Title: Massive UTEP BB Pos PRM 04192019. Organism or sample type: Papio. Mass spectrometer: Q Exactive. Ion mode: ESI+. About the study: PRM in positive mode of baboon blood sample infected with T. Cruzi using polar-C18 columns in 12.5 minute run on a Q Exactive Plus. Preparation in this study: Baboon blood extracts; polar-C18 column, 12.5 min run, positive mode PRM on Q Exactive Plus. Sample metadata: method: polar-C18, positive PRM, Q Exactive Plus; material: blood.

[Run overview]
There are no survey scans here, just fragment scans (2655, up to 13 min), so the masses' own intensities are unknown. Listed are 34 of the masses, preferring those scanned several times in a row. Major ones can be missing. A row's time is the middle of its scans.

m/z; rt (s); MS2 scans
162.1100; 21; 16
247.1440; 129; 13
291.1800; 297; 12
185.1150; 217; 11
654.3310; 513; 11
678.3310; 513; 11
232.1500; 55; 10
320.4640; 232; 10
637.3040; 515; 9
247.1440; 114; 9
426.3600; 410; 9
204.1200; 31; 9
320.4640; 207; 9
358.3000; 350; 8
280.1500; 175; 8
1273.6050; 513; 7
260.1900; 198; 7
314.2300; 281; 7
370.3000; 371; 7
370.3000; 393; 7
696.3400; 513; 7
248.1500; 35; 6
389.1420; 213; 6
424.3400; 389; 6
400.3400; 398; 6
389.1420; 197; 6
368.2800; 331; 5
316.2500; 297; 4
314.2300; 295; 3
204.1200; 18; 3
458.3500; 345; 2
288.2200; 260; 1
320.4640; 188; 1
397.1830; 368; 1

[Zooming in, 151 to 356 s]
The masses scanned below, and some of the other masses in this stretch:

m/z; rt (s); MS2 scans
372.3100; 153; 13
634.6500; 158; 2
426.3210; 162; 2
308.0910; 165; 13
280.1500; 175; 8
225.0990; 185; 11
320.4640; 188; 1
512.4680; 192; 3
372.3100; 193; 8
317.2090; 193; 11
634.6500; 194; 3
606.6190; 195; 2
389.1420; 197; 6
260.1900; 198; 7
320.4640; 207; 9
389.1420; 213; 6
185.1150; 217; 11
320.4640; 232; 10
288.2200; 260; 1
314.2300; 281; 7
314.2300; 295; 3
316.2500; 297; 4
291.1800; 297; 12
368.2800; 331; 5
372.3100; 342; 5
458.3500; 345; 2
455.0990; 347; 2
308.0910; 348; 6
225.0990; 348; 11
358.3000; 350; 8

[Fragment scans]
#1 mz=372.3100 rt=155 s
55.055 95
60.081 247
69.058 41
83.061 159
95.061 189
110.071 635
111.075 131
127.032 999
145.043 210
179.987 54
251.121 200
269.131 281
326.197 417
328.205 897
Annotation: The ion is C21H42NO4+. This scan alone may not settle the call. Much of the strong signal is not assigned to this ion.

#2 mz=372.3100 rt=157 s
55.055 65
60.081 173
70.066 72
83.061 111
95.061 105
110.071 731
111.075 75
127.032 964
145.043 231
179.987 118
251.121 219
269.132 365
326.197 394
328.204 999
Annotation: The ion is C21H42NO4+. This scan alone may not settle the call. Much of the strong signal is not assigned to this ion.

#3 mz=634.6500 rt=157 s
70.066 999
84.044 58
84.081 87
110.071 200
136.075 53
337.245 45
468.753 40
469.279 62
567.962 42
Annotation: Ion formula probably C42H84NO2+.

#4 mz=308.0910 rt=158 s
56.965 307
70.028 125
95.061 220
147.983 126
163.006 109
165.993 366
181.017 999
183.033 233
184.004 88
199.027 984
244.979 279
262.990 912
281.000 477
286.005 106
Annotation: Reads as metal adduct ion.

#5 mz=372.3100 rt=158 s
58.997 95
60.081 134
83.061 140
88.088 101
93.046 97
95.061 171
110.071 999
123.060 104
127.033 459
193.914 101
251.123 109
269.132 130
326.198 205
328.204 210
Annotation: The ion is C21H42NO4+. This scan alone may not settle the call.

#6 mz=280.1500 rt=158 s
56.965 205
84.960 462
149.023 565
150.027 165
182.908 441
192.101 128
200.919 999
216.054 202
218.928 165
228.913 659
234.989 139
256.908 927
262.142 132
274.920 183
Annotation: Reads as inorganic or metal-containing ion.

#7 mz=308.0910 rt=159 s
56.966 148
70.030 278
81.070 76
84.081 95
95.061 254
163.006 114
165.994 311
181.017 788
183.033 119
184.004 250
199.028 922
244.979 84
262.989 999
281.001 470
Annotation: Reads as metal adduct ion.

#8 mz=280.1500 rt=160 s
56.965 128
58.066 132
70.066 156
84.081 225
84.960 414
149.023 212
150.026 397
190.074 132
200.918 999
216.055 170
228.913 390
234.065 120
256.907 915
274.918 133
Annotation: Reads as inorganic or metal-containing ion. This scan alone may not settle the call.

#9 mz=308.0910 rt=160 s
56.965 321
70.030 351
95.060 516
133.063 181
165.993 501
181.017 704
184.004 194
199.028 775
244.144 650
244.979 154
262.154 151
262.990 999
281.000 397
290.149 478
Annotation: Reads as metal adduct ion.

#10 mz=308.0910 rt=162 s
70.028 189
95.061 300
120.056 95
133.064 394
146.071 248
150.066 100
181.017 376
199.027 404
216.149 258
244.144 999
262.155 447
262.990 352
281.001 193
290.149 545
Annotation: Fragments with one fitting formula: 95.061 C5H7N2+, 70.028 C3H4NO+.

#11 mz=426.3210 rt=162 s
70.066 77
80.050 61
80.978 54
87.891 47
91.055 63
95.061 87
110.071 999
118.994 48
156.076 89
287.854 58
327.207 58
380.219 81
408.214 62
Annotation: Ion formula probably C24H44NO5+. This scan alone may not settle the call.

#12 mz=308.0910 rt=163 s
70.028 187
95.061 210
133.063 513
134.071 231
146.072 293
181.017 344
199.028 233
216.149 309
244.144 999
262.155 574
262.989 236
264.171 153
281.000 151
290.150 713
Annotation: Fragments with one fitting formula: 95.061 C5H7N2+, 70.028 C3H4NO+.

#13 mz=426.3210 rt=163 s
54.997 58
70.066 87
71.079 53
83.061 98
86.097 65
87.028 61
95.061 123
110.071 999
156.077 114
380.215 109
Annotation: [M+NH4]+ of C24H40O5; best candidate, uncertain: cholic acid, CC(CCC(=O)O)C1CCC2C3C(O)CC4CC(O)CCC4(C)C3CC(O)C12C. This scan alone may not settle the call.
Possible structures for C24H40O5 [M+NH4]+ (probability):
60% cholic acid, CC(CCC(=O)O)C1CCC2C3C(O)CC4CC(O)CCC4(C)C3CC(O)C12C
40% not listed

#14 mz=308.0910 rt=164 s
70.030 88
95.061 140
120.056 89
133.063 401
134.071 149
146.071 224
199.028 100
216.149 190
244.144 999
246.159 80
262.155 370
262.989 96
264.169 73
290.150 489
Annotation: Fragments with one fitting formula: 95.061 C5H7N2+, 70.030 C3H4NO+.

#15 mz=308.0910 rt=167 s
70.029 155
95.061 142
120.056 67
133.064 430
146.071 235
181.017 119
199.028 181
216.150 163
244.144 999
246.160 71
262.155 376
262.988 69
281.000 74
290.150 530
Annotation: Fragments with one fitting formula: 95.061 C5H7N2+, 70.029 C3H4NO+.

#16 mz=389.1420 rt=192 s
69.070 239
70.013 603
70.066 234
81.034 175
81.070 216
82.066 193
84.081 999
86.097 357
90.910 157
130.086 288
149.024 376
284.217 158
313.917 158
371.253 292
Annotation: Fragments with one fitting formula: 86.097 C5H12N+, 84.081 C5H10N+, 81.070 C6H9+, 70.066 C4H8N+, 69.070 C5H9+.

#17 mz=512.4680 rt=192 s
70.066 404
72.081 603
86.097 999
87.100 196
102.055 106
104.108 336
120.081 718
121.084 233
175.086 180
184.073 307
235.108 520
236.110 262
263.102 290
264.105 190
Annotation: Formula candidates: C31H62NO4+, score 0.21. Fragments with one fitting formula: 120.081 C8H10N+, 104.108 C5H14NO+, 86.097 C5H12N+, 72.081 C4H10N+, 70.066 C4H8N+.

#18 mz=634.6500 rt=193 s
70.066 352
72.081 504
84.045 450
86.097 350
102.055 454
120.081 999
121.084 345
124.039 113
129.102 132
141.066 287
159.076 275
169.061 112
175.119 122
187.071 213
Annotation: Formula candidates: C42H84NO2+, score 0.34. Fragments with one fitting formula: 102.055 C4H8NO2+, 86.097 C5H12N+, 84.045 C4H6NO+, 72.081 C4H10N+, 70.066 C4H8N+.

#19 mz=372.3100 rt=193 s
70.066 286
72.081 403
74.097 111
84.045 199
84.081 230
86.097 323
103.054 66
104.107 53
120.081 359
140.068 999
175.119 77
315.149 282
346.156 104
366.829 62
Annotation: Ion formula probably C21H42NO4+. This scan alone may not settle the call.

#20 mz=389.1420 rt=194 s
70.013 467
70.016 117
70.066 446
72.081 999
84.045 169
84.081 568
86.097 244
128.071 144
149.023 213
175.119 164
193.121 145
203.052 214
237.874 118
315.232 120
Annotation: Fragments with one fitting formula: 86.097 C5H12N+, 84.081 C5H10N+, 84.045 C4H6NO+, 72.081 C4H10N+, 70.066 C4H8N+.

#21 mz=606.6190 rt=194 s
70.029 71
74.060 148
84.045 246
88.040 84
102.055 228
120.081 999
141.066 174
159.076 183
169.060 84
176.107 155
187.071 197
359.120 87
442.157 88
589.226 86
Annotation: Formula candidates: C40H80NO2+, score 0.22. Fragments with one fitting formula: 102.055 C4H8NO2+, 88.040 C3H6NO2+, 84.045 C4H6NO+, 74.060 C3H8NO+, 70.029 C3H4NO+.

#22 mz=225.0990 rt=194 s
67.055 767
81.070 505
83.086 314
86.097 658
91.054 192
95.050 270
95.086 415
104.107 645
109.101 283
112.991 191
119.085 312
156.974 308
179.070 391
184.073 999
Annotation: Formula candidates: C9H13N4O3+, score 0.14. Fragments with one fitting formula: 104.107 C5H14NO+, 95.086 C7H11+, 86.097 C5H12N+, 81.070 C6H9+, 67.055 C5H7+.

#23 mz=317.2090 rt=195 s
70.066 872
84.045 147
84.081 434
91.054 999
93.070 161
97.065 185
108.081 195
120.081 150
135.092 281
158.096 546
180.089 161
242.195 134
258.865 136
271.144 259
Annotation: Fragments with one fitting formula: 108.081 C7H10N+, 91.054 C7H7+, 84.081 C5H10N+, 84.045 C4H6NO+, 70.066 C4H8N+.

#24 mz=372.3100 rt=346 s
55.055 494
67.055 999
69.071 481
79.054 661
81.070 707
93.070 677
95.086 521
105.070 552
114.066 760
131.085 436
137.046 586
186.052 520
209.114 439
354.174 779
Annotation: Ion formula probably C21H42NO4+.

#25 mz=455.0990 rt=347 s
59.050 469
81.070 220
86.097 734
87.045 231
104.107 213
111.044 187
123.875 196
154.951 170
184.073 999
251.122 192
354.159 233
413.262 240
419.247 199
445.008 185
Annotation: Fragments with one fitting formula: 104.107 C5H14NO+, 87.045 C4H7O2+, 86.097 C5H12N+, 81.070 C6H9+, 59.050 C3H7O+.

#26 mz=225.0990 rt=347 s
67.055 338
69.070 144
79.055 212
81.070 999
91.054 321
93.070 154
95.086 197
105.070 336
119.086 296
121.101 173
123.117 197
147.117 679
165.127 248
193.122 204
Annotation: Fragments with one fitting formula: 105.070 C8H9+, 91.054 C7H7+, 81.070 C6H9+, 79.055 C6H7+, 67.055 C5H7+.

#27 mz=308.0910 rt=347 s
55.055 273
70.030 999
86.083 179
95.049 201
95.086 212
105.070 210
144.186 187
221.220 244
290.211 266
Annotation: Fragments with one fitting formula: 105.070 C8H9+, 95.086 C7H11+, 55.055 C4H7+.

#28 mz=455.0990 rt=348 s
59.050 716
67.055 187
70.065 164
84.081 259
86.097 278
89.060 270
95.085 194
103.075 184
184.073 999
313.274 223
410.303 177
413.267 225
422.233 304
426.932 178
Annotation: Fragments with one fitting formula: 89.060 C4H9O2+, 86.097 C5H12N+, 84.081 C5H10N+, 67.055 C5H7+, 59.050 C3H7O+.

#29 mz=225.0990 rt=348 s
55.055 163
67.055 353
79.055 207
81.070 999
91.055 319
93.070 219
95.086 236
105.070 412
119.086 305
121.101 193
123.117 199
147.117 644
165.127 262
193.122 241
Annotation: Fragments with one fitting formula: 119.086 C9H11+, 105.070 C8H9+, 91.055 C7H7+, 81.070 C6H9+, 67.055 C5H7+.

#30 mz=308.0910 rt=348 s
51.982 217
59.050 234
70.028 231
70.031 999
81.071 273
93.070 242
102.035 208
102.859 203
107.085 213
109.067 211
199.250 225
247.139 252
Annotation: Ion formula probably C16H15NNaO4+. Another ion of the same compound would help confirm this.

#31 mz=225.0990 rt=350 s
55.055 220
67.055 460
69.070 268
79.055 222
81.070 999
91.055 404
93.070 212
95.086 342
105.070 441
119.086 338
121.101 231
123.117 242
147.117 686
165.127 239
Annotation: Fragments with one fitting formula: 105.070 C8H9+, 95.086 C7H11+, 91.055 C7H7+, 81.070 C6H9+, 67.055 C5H7+.

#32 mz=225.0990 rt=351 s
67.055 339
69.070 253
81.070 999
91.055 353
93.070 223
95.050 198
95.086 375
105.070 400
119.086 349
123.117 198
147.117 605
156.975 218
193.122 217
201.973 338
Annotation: Fragments with one fitting formula: 105.070 C8H9+, 95.086 C7H11+, 91.055 C7H7+, 81.070 C6H9+, 67.055 C5H7+.

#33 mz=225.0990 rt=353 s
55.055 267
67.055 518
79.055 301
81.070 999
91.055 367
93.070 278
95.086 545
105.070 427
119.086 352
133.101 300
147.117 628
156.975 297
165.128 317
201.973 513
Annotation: Fragments with one fitting formula: 105.070 C8H9+, 95.086 C7H11+, 91.055 C7H7+, 81.070 C6H9+, 67.055 C5H7+.

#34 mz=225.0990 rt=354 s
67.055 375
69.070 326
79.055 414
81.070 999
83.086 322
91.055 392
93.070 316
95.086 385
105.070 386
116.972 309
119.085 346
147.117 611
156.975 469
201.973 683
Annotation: Fragments with one fitting formula: 105.070 C8H9+, 95.086 C7H11+, 91.055 C7H7+, 81.070 C6H9+, 79.055 C6H7+.

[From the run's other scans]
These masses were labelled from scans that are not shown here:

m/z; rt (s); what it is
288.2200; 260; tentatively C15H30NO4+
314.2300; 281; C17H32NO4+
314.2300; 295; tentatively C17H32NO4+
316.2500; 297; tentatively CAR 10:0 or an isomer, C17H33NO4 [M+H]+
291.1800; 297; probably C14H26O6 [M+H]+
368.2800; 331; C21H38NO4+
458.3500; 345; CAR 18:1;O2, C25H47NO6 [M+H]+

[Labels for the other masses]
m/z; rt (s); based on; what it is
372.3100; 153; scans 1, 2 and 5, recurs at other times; probably C21H42NO4+ (the spectrum may be mixed) (perhaps background, or a peak's tail)
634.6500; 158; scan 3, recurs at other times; tentatively C42H84NO2+ (perhaps background, or a peak's tail)
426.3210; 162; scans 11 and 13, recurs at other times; tentatively cholic acid, C24H40O5 [M+NH4]+ (perhaps background, or a peak's tail)
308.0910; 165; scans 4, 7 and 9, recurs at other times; probably a metal adduct ion (perhaps background, or a peak's tail)
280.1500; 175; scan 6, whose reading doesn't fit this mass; unknown
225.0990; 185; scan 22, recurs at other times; unknown (perhaps background, or a peak's tail)
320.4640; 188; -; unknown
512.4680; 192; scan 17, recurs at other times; unknown (perhaps background, or a peak's tail)
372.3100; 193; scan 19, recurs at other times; tentatively C21H42NO4+ (perhaps background, or a peak's tail)
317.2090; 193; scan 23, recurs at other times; unknown (perhaps background, or a peak's tail)
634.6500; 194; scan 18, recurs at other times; unknown (perhaps background, or a peak's tail)
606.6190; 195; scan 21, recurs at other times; unknown (perhaps background, or a peak's tail)
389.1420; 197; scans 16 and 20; unknown
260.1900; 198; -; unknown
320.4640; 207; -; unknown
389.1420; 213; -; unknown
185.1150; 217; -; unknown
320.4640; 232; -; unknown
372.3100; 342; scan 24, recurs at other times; tentatively C21H42NO4+ (perhaps background, or a peak's tail)
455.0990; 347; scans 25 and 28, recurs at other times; unknown (perhaps background, or a peak's tail)
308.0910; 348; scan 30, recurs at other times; tentatively C16H15NNaO4+ (perhaps background, or a peak's tail)
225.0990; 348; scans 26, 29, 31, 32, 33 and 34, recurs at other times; unknown (perhaps background, or a peak's tail)
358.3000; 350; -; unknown